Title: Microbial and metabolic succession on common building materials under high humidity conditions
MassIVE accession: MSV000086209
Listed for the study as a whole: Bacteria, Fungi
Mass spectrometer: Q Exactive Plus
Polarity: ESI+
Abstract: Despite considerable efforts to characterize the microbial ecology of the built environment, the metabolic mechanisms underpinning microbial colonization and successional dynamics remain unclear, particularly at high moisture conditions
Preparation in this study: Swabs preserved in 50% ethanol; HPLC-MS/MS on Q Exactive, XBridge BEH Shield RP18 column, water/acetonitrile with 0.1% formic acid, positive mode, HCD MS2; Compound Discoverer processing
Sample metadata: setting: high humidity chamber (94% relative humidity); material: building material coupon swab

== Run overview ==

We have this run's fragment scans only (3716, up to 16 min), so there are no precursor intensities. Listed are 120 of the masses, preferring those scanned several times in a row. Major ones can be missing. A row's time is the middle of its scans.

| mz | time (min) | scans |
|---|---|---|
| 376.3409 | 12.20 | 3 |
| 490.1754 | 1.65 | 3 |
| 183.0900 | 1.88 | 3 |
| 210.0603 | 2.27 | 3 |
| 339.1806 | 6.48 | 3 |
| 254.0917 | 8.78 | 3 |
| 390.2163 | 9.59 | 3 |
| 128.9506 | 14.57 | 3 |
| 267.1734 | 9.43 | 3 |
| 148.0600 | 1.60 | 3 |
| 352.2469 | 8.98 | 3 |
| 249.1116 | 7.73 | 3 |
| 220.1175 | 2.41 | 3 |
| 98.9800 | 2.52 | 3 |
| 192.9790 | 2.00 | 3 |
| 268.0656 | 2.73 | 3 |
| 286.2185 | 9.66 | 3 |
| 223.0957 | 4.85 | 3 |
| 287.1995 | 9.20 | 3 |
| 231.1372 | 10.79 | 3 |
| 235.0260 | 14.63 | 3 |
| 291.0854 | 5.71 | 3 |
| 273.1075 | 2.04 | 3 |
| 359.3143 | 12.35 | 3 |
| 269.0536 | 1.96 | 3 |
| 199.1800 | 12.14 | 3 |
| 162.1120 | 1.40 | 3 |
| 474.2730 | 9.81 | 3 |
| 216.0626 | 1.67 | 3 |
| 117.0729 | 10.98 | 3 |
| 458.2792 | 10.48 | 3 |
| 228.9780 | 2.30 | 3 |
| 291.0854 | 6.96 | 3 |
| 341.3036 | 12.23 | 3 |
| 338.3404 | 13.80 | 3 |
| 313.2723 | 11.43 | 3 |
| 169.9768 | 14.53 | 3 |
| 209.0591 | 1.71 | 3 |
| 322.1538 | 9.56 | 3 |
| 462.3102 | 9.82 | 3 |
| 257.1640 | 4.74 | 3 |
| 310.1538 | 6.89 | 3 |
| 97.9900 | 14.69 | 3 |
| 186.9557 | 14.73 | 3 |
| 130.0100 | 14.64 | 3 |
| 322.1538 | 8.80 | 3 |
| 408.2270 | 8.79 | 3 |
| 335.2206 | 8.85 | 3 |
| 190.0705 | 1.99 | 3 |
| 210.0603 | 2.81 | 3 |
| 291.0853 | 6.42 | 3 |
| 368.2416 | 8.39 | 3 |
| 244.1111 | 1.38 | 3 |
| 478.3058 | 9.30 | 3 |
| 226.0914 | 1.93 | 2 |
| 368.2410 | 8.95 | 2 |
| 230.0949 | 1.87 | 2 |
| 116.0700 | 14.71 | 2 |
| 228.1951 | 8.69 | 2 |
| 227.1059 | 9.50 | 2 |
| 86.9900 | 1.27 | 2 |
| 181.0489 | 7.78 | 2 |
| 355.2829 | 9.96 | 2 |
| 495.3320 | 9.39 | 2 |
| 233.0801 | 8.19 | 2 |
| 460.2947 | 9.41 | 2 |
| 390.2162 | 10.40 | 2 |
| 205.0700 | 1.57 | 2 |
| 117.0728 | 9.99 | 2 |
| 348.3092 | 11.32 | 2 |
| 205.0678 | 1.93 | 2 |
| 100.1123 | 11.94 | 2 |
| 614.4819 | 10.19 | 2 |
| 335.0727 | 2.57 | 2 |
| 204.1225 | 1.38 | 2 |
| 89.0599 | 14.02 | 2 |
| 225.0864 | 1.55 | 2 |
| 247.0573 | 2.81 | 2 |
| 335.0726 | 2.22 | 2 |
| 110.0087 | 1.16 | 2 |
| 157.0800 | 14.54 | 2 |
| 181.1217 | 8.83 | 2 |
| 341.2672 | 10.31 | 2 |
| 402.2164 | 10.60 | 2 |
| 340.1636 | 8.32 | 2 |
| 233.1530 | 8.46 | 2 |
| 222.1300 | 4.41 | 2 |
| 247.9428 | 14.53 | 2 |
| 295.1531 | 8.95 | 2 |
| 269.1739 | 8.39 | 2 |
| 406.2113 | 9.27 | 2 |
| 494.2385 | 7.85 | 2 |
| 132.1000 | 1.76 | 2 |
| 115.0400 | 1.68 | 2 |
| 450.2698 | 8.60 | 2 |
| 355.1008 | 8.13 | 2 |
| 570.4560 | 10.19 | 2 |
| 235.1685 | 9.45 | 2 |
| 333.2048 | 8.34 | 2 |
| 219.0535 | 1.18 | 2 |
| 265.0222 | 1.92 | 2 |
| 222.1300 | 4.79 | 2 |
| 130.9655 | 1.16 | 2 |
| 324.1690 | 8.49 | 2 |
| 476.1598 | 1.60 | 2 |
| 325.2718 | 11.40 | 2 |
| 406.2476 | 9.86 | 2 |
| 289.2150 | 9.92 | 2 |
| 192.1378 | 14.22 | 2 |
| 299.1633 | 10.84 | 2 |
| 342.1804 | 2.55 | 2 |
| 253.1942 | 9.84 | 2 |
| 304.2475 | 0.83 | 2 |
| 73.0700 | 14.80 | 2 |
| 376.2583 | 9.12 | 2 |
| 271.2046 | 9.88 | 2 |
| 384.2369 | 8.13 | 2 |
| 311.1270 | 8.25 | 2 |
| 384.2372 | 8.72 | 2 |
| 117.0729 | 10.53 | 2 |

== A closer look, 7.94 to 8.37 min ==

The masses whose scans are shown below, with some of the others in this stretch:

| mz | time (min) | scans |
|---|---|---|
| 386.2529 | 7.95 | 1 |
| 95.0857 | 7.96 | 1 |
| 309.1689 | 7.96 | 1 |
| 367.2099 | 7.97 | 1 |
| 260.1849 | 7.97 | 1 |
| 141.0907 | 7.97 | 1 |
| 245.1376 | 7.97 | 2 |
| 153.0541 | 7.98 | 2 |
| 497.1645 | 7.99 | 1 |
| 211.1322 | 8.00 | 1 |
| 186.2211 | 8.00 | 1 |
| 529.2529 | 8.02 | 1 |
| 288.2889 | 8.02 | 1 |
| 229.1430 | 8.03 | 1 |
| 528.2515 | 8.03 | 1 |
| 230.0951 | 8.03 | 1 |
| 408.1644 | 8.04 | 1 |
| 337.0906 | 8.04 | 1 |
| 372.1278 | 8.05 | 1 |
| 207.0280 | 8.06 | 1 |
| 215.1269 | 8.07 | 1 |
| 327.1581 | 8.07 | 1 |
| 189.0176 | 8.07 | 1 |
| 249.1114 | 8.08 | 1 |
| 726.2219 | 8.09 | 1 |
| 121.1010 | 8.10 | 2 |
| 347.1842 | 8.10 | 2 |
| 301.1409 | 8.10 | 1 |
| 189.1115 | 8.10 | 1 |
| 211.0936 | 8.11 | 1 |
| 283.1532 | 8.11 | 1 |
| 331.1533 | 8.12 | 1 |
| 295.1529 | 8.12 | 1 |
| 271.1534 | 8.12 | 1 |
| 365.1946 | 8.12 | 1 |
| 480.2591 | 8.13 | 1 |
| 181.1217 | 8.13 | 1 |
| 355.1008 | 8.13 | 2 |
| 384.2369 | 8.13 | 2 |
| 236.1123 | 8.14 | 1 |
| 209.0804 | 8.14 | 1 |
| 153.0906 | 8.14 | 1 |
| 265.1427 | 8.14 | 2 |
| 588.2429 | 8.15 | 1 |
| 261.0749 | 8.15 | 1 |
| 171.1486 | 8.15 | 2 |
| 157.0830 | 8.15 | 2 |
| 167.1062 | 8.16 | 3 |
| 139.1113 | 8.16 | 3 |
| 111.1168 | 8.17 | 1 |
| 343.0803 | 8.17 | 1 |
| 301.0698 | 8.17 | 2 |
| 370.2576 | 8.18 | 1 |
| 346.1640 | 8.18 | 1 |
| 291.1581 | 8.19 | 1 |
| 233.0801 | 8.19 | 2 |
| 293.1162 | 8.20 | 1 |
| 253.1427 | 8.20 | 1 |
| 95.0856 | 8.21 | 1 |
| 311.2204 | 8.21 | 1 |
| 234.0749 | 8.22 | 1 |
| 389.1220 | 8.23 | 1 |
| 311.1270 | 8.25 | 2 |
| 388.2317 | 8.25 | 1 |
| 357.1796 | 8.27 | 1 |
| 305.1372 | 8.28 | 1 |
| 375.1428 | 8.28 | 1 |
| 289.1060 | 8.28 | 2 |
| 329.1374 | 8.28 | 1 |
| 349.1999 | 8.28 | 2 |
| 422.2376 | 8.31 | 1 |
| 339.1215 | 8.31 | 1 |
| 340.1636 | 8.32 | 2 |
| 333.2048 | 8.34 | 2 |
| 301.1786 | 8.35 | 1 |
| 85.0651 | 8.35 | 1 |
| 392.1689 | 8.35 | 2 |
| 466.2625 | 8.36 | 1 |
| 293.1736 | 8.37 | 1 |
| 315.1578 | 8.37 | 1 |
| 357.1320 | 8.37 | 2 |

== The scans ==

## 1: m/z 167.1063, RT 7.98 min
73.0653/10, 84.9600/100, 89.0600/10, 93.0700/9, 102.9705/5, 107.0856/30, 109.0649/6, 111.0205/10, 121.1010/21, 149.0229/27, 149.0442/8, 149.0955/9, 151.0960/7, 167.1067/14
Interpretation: C10H15O2+; most likely C10H14O2 as [M+H]+. No structure assigned. Some main peaks are unassigned, so the spectrum may be mixed.

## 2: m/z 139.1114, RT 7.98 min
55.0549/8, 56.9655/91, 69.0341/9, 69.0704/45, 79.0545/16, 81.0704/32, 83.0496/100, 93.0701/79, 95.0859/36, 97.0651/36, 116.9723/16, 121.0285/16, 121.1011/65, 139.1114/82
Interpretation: The ion is C9H15O+. (p = 1.00).
Fragment ions: 139.1114 C9H15O+ precursor; 121.1011 C9H13+ (loss of H2O); 97.0651 C6H9O+ (loss of C3H6); 95.0859 C7H11+ (loss of C2H4O); 93.0701 C7H9+ (loss of C2H6O); 83.0496 C5H7O+ (loss of C4H8); 81.0704 C6H9+ (loss of C3H6O); 79.0545 C6H7+ (loss of C3H8O); 69.0704 C5H9+ (loss of C4H6O); 69.0341 C4H5O+ (loss of C5H10); 55.0549 C4H7+ (loss of C5H8O)

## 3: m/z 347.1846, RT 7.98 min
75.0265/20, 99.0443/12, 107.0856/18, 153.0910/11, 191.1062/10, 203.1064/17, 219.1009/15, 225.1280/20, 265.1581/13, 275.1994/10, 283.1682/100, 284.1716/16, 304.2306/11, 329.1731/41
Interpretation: The ion is C20H27O5+. (p = 1.00).
Fragment ions: 329.1731 C20H25O4+ (loss of H2O); 283.1682 C19H23O2+ (loss of CH2O2 + H2O); 275.1994 C18H27O2+ (loss of C2O3); 265.1581 C19H21O+; 225.1280 C16H17O+; 219.1009 C13H15O3+; 203.1064 C13H15O2+; 191.1062 C12H15O2+; 153.0910 C9H13O2+; 107.0856 C8H11+; 99.0443 C5H7O2+

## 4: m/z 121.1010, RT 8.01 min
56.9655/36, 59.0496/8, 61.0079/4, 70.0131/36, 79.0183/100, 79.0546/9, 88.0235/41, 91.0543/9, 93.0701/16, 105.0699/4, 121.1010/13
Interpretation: The ion is C9H13+. A better scan would help confirm this. Some main peaks are unassigned, so the spectrum may be mixed.

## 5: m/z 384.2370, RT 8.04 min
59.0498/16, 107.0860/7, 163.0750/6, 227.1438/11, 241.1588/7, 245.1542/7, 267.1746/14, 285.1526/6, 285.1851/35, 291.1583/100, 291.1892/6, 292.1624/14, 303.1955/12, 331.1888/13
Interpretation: C20H34NO6+; most likely C20H30O6 as [M+NH4]+. No structure assigned. (p = 0.93).
Fragment ions: 331.1888 C20H27O4+ (loss of 2 H2O + NH3); 303.1955 C19H27O3+; 291.1583 C17H23O4+; 285.1851 C19H25O2+; 267.1746 C19H23O+; 241.1588 C17H21O+; 163.0750 C10H11O2+; 107.0860 C8H11+; 59.0498 C3H7O+

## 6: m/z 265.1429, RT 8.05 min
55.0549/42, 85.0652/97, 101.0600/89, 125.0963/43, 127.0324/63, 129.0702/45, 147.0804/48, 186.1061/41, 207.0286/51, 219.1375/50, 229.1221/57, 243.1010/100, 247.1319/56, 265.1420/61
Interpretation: The ion is C15H21O4+. (p = 1.00).
Fragment ions: 265.1420 C15H21O4+ precursor; 247.1319 C15H19O3+ (loss of H2O); 229.1221 C15H17O2+ (loss of 2 H2O); 219.1375 C14H19O2+ (loss of CH2O2); 147.0804 C10H11O+; 129.0702 C10H9+; 125.0963 C8H13O+; 101.0600 C5H9O2+; 85.0652 C5H9O+; 55.0549 C4H7+

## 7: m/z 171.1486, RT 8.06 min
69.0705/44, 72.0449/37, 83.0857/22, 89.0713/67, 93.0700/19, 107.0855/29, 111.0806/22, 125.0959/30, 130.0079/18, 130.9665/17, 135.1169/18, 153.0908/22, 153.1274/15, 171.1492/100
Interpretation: C9H19N2O+; most likely C9H18N2O as [M+H]+. No structure assigned. (p = 0.81).
Fragment ions: 171.1492 C9H19N2O+ precursor; 125.0959 C8H13O+ (loss of CH6N2); 111.0806 C7H11O+ (loss of C2H8N2); 107.0855 C8H11+; 93.0700 C7H9+; 89.0713 C3H9N2O+ (loss of C6H10); 83.0857 C6H11+ (loss of C3H8N2O); 72.0449 C3H6NO+ (loss of C6H13N); 69.0705 C5H9+

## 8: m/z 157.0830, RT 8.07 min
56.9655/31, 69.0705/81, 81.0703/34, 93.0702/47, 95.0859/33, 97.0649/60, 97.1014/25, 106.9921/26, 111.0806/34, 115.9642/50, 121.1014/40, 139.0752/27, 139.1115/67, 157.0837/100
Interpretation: Best ion formula, uncertain: C6H14NaO3+. A better scan would help confirm this.

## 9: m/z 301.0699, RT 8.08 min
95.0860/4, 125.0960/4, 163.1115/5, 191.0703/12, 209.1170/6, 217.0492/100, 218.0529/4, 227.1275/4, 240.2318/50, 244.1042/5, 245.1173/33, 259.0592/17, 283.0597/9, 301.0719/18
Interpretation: The ion is C16H13O6+. (p = 0.99).
Fragment ions: 301.0719 C16H13O6+ precursor; 283.0597 C16H11O5+ (loss of H2O); 259.0592 C14H11O5+ (loss of C2H2O); 217.0492 C12H9O4+ (loss of C4H4O2)

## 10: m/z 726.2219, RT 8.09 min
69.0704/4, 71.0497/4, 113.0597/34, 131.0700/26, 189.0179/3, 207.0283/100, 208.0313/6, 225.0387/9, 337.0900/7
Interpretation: Best ion formula, uncertain: C32H40NO18+. (p = 0.51).
Fragment ions: 337.0900 C16H17O8+; 225.0387 C10H9O6+; 207.0283 C10H7O5+; 131.0700 C6H11O3+; 113.0597 C6H9O2+

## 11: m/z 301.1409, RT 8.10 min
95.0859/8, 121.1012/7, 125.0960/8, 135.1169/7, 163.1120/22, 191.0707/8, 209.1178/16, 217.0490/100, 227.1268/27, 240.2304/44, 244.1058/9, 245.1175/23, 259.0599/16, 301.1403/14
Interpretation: Best ion formula, uncertain: C18H21O4+. A better scan would help confirm this. (p = 0.75).
Fragment ions: 301.1403 C18H21O4+ precursor; 245.1175 C15H17O3+ (loss of C3H4O); 217.0490 C12H9O4+ (loss of C6H12); 209.1178 C12H17O3+ (loss of C6H4O); 191.0707 C11H11O3+; 163.1120 C11H15O+; 135.1169 C10H15+; 125.0960 C8H13O+; 121.1012 C9H13+; 95.0859 C7H11+

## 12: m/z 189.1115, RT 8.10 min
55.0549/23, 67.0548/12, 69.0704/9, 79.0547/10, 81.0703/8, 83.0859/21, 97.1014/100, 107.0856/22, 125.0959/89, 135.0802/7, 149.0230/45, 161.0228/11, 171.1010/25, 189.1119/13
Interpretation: Neutral formula C9H16O4 ([M+H]+); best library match Azelaic acid, SMILES C(=O)(O)CCCCCCCC(=O)O. No standard was run, so an isomer is possible.
Fragment ions: 189.1119 C9H17O4+ precursor; 171.1010 C9H15O3+ (loss of H2O); 135.0802 C9H11O+ (loss of 3 H2O); 125.0959 C8H13O+ (loss of CH2O2 + H2O); 107.0856 C8H11+; 97.1014 C7H13+ (loss of C2H4O4); 83.0859 C6H11+; 81.0703 C6H9+; 79.0547 C6H7+; 69.0704 C5H9+; 67.0548 C5H7+; 55.0549 C4H7+

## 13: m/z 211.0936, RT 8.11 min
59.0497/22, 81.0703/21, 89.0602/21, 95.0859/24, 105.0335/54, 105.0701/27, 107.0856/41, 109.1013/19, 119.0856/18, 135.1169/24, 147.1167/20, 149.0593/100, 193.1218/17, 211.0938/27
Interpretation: Comes out with scan 12, and together they fit one molecule, C9H16O4, as [M+H]+ there and [M+Na]+ here. The ion is then C9H16NaO4+.
Fragment ions: 211.0938 C9H16NaO4+ precursor; 119.0856 C9H11+; 109.1013 C8H13+; 107.0856 C8H11+; 105.0701 C8H9+; 105.0335 C7H5O+; 95.0859 C7H11+; 89.0602 C4H9O2+; 81.0703 C6H9+; 59.0497 C3H7O+

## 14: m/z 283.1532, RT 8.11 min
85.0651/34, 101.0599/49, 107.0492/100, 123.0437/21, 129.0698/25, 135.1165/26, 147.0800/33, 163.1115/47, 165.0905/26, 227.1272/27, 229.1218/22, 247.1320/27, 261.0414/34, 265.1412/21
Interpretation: The ion is C15H23O5+. (p = 1.00).
Fragment ions: 247.1320 C15H19O3+ (loss of 2 H2O); 229.1218 C15H17O2+ (loss of 3 H2O); 227.1272 C12H19O4+ (loss of C3H4O); 165.0905 C10H13O2+; 163.1115 C11H15O+; 147.0800 C10H11O+; 135.1165 C10H15+; 129.0698 C10H9+; 123.0437 C7H7O2+; 107.0492 C7H7O+; 101.0599 C5H9O2+; 85.0651 C5H9O+

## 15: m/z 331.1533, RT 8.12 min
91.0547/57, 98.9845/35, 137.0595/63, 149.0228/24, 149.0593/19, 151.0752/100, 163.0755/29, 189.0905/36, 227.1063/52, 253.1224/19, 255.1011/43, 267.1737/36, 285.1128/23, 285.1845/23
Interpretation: C19H23O5+; most likely C19H22O5 as [M+H]+. No structure assigned. (p = 0.91).
Fragment ions: 285.1128 C17H17O4+ (loss of C2H6O); 255.1011 C16H15O3+ (loss of C3H8O2); 253.1224 C17H17O2+ (loss of C2H6O3); 227.1063 C15H15O2+; 189.0905 C12H13O2+; 163.0755 C10H11O2+; 151.0752 C9H11O2+; 149.0593 C9H9O2+; 149.0228 C8H5O3+; 137.0595 C8H9O2+; 91.0547 C7H7+

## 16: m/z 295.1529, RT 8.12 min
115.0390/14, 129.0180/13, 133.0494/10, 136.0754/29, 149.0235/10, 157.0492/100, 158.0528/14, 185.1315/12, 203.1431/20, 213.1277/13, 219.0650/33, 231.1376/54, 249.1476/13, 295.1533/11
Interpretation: C16H23O5+; most likely C16H22O5 as [M+H]+. No structure assigned. (p = 0.80).
Fragment ions: 295.1533 C16H23O5+ precursor; 249.1476 C15H21O3+ (loss of CH2O2); 231.1376 C15H19O2+ (loss of CH2O2 + H2O); 213.1277 C15H17O+; 203.1431 C14H19O+ (loss of C2H4O4); 185.1315 C14H17+; 157.0492 C7H9O4+; 149.0235 C8H5O3+; 133.0494 C5H9O4+; 129.0180 C5H5O4+; 115.0390 C5H7O3+

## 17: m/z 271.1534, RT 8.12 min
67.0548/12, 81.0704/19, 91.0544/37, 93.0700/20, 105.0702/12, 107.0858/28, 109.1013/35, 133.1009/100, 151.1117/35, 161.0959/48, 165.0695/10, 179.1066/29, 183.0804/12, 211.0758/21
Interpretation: The ion is C14H23O5+. (p = 0.99).
Fragment ions: 183.0804 C13H11O+; 179.1066 C11H15O2+ (loss of C3H8O3); 161.0959 C11H13O+; 151.1117 C10H15O+; 133.1009 C10H13+; 109.1013 C8H13+; 107.0858 C8H11+; 105.0702 C8H9+; 93.0700 C7H9+; 91.0544 C7H7+; 81.0704 C6H9+; 67.0548 C5H7+

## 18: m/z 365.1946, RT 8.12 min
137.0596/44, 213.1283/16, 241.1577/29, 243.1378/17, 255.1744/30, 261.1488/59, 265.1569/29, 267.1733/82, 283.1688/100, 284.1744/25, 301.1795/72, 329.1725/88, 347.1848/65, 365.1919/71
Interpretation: Neutral losses: H2O to 347.1848, CH2O2 + H2O to 301.1795. No formula scored well. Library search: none.

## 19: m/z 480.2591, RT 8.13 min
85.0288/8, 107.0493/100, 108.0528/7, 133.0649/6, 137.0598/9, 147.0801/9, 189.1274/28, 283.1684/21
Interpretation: [M+NH4]+, C25H34O8, OCC1OC(OC(CCCCc2ccc(O)cc2)CCc2ccc(O)cc2)C(O)C(O)C1O, 2-[1,7-bis(4-hydroxyphenyl)heptan-3-yloxy]-6-(hydroxymethyl)oxane-3,4,5-triol [level 2] No standard was run, so an isomer is possible. Belongs to Phenylpropanoids and polyketides > Diarylheptanoids.
Fragment ions: 283.1684 C19H23O2+; 189.1274 C13H17O+; 147.0801 C10H11O+; 133.0649 C9H9O+; 107.0493 C7H7O+; 85.0288 C4H5O2+

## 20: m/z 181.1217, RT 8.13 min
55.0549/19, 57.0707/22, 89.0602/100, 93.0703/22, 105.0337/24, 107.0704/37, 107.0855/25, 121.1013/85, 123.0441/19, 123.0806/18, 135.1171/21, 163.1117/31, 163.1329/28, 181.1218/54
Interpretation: C11H17O2+; most likely C11H16O2 as [M+H]+. No structure assigned. (p = 0.79).
Fragment ions: 181.1218 C11H17O2+ precursor; 163.1117 C11H15O+ (loss of H2O); 135.1171 C10H15+ (loss of CH2O2); 123.0806 C8H11O+ (loss of C3H6O); 123.0441 C7H7O2+ (loss of C4H10); 121.1013 C9H13+ (loss of C2H4O2); 107.0855 C8H11+ (loss of C3H6O2); 93.0703 C7H9+ (loss of C4H8O2); 57.0707 C4H9+; 55.0549 C4H7+
Chance of each structure for C11H16O2 [M+H]+: Dihydroactinidiolide, CC1(C)CCCC2(C)OC(=O)C=C12 5%; CC1=C(C)C2(C)CC(=O)OC2(C)C1 5%; other 90%

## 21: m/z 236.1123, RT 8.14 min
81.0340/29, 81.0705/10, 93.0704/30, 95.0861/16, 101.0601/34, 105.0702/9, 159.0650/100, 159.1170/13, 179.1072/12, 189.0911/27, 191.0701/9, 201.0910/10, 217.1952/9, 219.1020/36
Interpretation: [M+NH4]+ of C9H14O6; best candidate, uncertain: triacetin, CC(=O)OCC(COC(C)=O)OC(C)=O. (p = 0.58).
Fragment ions: 159.0650 C7H11O4+ (loss of C2H7NO2); 105.0702 C8H9+; 101.0601 C5H9O2+; 95.0861 C7H11+; 93.0704 C7H9+; 81.0705 C6H9+; 81.0340 C5H5O+
Chance of each structure for C9H14O6 [M+NH4]+: triacetin, CC(=O)OCC(COC(C)=O)OC(C)=O 58%; other 42%

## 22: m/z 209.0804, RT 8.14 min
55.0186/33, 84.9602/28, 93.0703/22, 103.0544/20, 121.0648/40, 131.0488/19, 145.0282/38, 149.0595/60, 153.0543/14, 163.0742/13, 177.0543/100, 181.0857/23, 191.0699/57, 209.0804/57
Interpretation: Formula C11H12O4, ion [M+H]+. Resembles Sinapaldehyde (COc1cc(C=CC=O)cc(OC)c1O) but not peak for peak; possibly an isomer. (Benzenoids / Phenols).
Fragment ions: 209.0804 C11H13O4+ precursor; 191.0699 C11H11O3+ (loss of H2O); 177.0543 C10H9O3+ (loss of CH4O); 153.0543 C8H9O3+ (loss of C3H4O); 149.0595 C9H9O2+ (loss of C2H4O2); 145.0282 C9H5O2+; 131.0488 C9H7O+ (loss of C2H6O3); 121.0648 C8H9O+ (loss of C3H4O3); 103.0544 C8H7+; 93.0703 C7H9+; 55.0186 C3H3O+

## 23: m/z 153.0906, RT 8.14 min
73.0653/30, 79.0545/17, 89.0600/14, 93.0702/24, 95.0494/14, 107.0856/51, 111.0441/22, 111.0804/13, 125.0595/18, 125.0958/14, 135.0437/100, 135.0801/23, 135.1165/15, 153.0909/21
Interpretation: Comes out with scan 12, and the two masses fit one molecule, C9H16O4, as [M+H]+ there and [M+H-2H2O]+ here. So this ion is probably C9H13O2+.
Fragment ions: 153.0909 C9H13O2+ precursor; 135.0801 C9H11O+ (loss of H2O); 125.0958 C8H13O+ (loss of CO); 125.0595 C7H9O2+ (loss of C2H4); 111.0804 C7H11O+ (loss of C2H2O); 111.0441 C6H7O2+ (loss of C3H6); 107.0856 C8H11+ (loss of CH2O2); 95.0494 C6H7O+ (loss of C3H6O); 93.0702 C7H9+ (loss of C2H4O2); 79.0545 C6H7+ (loss of C3H6O2); 73.0653 C4H9O+ (loss of C5H4O)

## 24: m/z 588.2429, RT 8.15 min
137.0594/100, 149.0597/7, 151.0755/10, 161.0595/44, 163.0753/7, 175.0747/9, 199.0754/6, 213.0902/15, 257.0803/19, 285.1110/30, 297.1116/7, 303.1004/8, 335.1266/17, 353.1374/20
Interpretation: C30H38NO11+; most likely C30H34O11 as [M+NH4]+. No structure assigned. (p = 0.99).
Fragment ions: 353.1374 C21H21O5+; 335.1266 C21H19O4+; 303.1004 C20H15O3+; 297.1116 C18H17O4+; 285.1110 C17H17O4+; 257.0803 C15H13O4+; 213.0902 C14H13O2+; 199.0754 C13H11O2+; 175.0747 C11H11O2+; 163.0753 C10H11O2+; 161.0595 C10H9O2+; 151.0755 C9H11O2+; 149.0597 C9H9O2+; 137.0594 C8H9O2+

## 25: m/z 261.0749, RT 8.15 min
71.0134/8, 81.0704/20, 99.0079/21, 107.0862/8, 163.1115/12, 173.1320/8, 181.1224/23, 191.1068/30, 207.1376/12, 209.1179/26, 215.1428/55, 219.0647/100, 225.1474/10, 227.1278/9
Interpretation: C14H13O5+; most likely C14H12O5 as [M+H]+. No structure assigned.

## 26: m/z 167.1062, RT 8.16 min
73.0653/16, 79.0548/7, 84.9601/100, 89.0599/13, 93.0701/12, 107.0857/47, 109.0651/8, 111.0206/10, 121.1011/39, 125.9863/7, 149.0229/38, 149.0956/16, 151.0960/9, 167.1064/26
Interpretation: C10H15O2+; most likely C10H14O2 as [M+H]+. No structure assigned.

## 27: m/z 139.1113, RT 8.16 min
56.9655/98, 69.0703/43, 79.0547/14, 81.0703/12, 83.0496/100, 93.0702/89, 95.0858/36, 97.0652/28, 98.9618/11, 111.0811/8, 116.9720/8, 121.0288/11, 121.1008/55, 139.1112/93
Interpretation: The ion is C9H15O+. (p = 1.00).
Fragment ions: 139.1112 C9H15O+ precursor; 121.1008 C9H13+ (loss of H2O); 111.0811 C7H11O+ (loss of C2H4); 97.0652 C6H9O+ (loss of C3H6); 95.0858 C7H11+ (loss of C2H4O); 93.0702 C7H9+ (loss of C2H6O); 83.0496 C5H7O+ (loss of C4H8); 81.0703 C6H9+ (loss of C3H6O); 79.0547 C6H7+ (loss of C3H8O); 69.0703 C5H9+ (loss of C4H6O)
Chance of each structure for C9H14O [M+H]+: 2,4-Nonadienal, CCCCC=CC=CC=O 14%; Isophorone, CC1=CC(=O)CC(C)(C)C1 10%; CC(C)C1C=CC(=O)CC1 4%; other 72%

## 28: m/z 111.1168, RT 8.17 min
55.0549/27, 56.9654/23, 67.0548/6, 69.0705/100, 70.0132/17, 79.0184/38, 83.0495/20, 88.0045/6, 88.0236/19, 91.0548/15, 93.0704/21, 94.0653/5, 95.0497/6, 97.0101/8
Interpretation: Best ion formula, uncertain: C8H15+. A better scan would help confirm this.

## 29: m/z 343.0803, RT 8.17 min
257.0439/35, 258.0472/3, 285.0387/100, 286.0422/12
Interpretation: C18H15O7+; most likely C18H14O7 as [M+H]+. No structure assigned. (p = 0.77).
Fragment ions: 285.0387 C15H9O6+ (loss of C3H6O); 257.0439 C14H9O5+ (loss of C4H6O2)

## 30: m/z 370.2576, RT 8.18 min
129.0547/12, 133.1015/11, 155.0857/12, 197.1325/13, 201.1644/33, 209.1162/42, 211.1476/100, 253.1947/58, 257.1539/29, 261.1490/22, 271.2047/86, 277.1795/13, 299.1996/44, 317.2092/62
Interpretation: C20H36NO5+; most likely C20H32O5 as [M+NH4]+. No structure assigned. (p = 0.98).
Fragment ions: 317.2092 C20H29O3+ (loss of 2 H2O + NH3); 299.1996 C20H27O2+; 277.1795 C17H25O3+; 271.2047 C19H27O+; 257.1539 C17H21O2+; 253.1947 C19H25+; 209.1162 C12H17O3+; 201.1644 C15H21+; 197.1325 C15H17+; 155.0857 C12H11+; 133.1015 C10H13+; 129.0547 C6H9O3+

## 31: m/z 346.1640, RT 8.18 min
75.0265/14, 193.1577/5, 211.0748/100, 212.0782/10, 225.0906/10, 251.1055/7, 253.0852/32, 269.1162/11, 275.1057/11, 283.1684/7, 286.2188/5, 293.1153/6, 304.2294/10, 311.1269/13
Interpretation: C19H24NO5+; most likely C19H20O5 as [M+NH4]+. No structure assigned. (p = 1.00). Class: Diarylheptanoids.
Fragment ions: 311.1269 C19H19O4+ (loss of H2O + NH3); 275.1057 C19H15O2+; 269.1162 C17H17O3+ (loss of C2H7NO2); 253.0852 C16H13O3+; 251.1055 C17H15O2+; 225.0906 C15H13O2+; 211.0748 C14H11O2+; 193.1577 C13H21O+
Chance of each structure for C19H20O5 [M+NH4]+: O=C1CCc2ccc(O)c(c2)-c2cc(ccc2O)CC(O)C(O)C1 19%; Casuarinondiol, O=C1CCC(O)Cc2ccc(O)c(c2)-c2cc(ccc2O)CC1O 8%; other 73%

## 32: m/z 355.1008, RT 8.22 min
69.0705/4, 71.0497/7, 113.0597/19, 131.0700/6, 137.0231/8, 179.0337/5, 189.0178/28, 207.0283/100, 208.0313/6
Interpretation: C16H19O9+; most likely C16H18O9 as [M+H]+. No structure assigned. (p = 0.96).
Fragment ions: 207.0283 C10H7O5+; 179.0337 C9H7O4+; 137.0231 C7H5O3+; 131.0700 C6H11O3+; 113.0597 C6H9O2+; 71.0497 C4H7O+

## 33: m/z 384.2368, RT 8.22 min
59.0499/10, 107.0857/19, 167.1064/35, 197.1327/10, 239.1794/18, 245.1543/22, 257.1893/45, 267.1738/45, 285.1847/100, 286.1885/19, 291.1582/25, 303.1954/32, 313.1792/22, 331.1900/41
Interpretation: C20H34NO6+; most likely C20H30O6 as [M+NH4]+. No structure assigned. (p = 0.96).
Fragment ions: 331.1900 C20H27O4+ (loss of 2 H2O + NH3); 313.1792 C20H25O3+; 303.1954 C19H27O3+; 291.1582 C17H23O4+; 285.1847 C19H25O2+; 267.1738 C19H23O+; 257.1893 C18H25O+; 239.1794 C18H23+; 197.1327 C15H17+; 167.1064 C10H15O2+; 107.0857 C8H11+; 59.0499 C3H7O+

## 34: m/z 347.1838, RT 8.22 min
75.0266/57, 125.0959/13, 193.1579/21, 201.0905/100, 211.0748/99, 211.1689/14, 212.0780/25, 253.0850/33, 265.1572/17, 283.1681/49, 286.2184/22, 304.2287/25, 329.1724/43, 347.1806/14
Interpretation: C20H27O5+; most likely C20H26O5 as [M+H]+. No structure assigned. Some main peaks are unassigned, so the spectrum may be mixed.

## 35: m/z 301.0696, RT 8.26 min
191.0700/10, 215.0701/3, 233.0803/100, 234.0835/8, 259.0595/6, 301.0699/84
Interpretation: The ion is C16H13O6+. (p = 0.99).
Fragment ions: 301.0699 C16H13O6+ precursor; 259.0595 C14H11O5+ (loss of C2H2O)

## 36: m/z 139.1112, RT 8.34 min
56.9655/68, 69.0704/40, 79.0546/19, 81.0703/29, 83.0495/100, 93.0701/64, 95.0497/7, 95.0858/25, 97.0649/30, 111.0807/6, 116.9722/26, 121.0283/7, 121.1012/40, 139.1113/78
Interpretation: The ion is C9H15O+. (p = 1.00).
Fragment ions: 139.1113 C9H15O+ precursor; 121.1012 C9H13+ (loss of H2O); 111.0807 C7H11O+ (loss of C2H4); 97.0649 C6H9O+ (loss of C3H6); 95.0858 C7H11+ (loss of C2H4O); 95.0497 C6H7O+ (loss of C3H8); 93.0701 C7H9+ (loss of C2H6O); 83.0495 C5H7O+ (loss of C4H8); 81.0703 C6H9+ (loss of C3H6O); 79.0546 C6H7+ (loss of C3H8O); 69.0704 C5H9+ (loss of C4H6O)

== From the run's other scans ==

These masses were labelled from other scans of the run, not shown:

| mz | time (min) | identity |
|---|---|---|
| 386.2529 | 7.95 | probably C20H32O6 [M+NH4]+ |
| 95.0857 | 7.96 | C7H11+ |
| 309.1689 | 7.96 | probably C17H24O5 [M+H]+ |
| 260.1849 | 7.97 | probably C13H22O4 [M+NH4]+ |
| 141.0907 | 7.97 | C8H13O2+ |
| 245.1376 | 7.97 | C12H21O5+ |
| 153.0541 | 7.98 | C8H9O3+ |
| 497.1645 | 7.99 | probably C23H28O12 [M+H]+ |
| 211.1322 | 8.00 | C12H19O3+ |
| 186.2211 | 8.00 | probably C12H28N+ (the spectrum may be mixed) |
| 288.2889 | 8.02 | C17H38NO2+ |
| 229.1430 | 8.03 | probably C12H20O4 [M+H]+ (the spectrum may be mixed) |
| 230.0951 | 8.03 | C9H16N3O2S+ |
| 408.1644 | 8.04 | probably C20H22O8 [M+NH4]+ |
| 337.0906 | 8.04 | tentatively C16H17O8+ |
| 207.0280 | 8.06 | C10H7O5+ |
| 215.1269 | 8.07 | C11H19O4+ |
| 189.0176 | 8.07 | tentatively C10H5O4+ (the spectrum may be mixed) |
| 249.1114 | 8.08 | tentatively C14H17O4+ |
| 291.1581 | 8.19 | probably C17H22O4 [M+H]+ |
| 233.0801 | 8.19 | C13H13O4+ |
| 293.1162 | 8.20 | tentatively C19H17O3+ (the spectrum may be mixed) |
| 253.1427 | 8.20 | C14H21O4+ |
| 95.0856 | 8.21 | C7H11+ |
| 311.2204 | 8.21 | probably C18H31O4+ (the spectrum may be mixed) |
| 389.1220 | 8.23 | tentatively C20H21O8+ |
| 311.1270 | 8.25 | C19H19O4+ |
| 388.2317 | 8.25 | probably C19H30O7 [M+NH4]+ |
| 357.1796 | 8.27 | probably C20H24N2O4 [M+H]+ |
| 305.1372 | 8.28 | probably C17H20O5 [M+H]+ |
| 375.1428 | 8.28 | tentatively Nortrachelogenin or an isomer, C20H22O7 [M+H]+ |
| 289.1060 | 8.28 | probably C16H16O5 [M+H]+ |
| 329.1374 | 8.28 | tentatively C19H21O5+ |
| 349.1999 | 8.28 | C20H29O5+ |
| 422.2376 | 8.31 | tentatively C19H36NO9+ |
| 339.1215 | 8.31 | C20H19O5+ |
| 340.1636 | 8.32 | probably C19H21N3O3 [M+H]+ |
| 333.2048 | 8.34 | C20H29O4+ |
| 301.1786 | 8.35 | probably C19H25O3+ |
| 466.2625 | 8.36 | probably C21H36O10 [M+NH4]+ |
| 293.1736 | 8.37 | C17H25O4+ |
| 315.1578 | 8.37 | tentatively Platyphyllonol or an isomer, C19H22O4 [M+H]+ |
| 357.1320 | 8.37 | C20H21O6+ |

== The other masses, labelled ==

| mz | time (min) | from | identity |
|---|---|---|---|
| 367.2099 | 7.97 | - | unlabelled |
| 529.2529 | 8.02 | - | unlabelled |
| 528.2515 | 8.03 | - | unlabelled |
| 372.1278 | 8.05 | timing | probably [M+NH4]+ of the molecule that gives 355.1008 (C16H18O9) |
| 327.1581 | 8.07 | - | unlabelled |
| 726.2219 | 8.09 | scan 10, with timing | probably [2M+NH4]+ of the molecule that gives 355.1008 (C16H18O9) |
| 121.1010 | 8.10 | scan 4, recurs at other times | probably C9H13+ (the spectrum may be mixed) (perhaps background, or a peak's tail) |
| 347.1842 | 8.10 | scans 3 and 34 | probably C20H26O5 [M+H]+ (the spectrum may be mixed) |
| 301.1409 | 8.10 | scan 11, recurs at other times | tentatively C18H21O4+ (perhaps background, or a peak's tail) |
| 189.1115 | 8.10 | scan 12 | putatively Azelaic acid, C9H16O4 [M+H]+ |
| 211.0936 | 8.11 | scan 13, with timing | probably [M+Na]+ of the molecule that gives 189.1115 (putatively Azelaic acid) |
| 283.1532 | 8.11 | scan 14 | C15H23O5+ |
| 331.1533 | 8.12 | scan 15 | probably C19H22O5 [M+H]+ |
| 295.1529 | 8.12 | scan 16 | probably C16H22O5 [M+H]+ |
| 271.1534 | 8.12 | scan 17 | C14H23O5+ |
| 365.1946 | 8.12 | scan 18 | unlabelled |
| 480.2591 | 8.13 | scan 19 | putatively 2-[1,7-bis(4-hydroxyphenyl)heptan-3-yloxy]-6-(hydroxymethyl)oxane-3,4,5-triol or an isomer, C25H34O8 [M+NH4]+ |
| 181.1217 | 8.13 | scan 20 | probably C11H16O2 [M+H]+ |
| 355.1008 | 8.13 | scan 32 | probably C16H18O9 [M+H]+ |
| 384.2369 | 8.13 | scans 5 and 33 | probably C20H30O6 [M+NH4]+ |
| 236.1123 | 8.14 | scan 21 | tentatively triacetin, C9H14O6 [M+NH4]+ |
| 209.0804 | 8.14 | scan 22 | tentatively Sinapaldehyde or an isomer, C11H12O4 [M+H]+ |
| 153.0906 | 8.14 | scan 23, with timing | probably [M+H-2H2O]+ of the molecule that gives 189.1115 (putatively Azelaic acid) |
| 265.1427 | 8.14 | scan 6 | C15H21O4+ |
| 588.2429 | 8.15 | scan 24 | probably C30H34O11 [M+NH4]+ |
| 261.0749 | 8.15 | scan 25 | probably C14H12O5 [M+H]+ |
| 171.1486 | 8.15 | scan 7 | probably C9H18N2O [M+H]+ |
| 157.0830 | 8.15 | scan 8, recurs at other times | tentatively C6H14NaO3+ (perhaps background, or a peak's tail) |
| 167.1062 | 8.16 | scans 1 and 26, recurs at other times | probably C10H14O2 [M+H]+ (the spectrum may be mixed) (perhaps background, or a peak's tail) |
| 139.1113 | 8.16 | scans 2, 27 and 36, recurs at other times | C9H15O+ (perhaps background, or a peak's tail) |
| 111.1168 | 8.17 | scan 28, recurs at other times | tentatively C8H15+ (perhaps background, or a peak's tail) |
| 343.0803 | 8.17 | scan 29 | probably C18H14O7 [M+H]+ |
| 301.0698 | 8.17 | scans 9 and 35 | C16H13O6+ |
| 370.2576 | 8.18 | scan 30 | probably C20H32O5 [M+NH4]+ |
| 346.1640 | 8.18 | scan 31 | probably C19H20O5 [M+NH4]+ |
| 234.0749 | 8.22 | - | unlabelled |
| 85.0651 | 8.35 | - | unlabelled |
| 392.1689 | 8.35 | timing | probably [M+NH4]+ of the molecule that gives 375.1428 (tentatively Nortrachelogenin or an isomer) |

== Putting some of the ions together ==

- At 8.10 min, 3 masses probably come from one molecule, putatively Azelaic acid (C9H16O4): 189.1115 [M+H]+, 211.0936 [M+Na]+ and 153.0906 [M+H-2H2O]+.
- At 8.13 min, 3 masses probably come from one molecule, C16H18O9: 355.1008 [M+H]+, 372.1278 [M+NH4]+ and 726.2219 [2M+NH4]+.
- At 8.28 min, 2 masses probably come from one molecule, tentatively Nortrachelogenin or an isomer (C20H22O7): 375.1428 [M+H]+ and 392.1689 [M+NH4]+.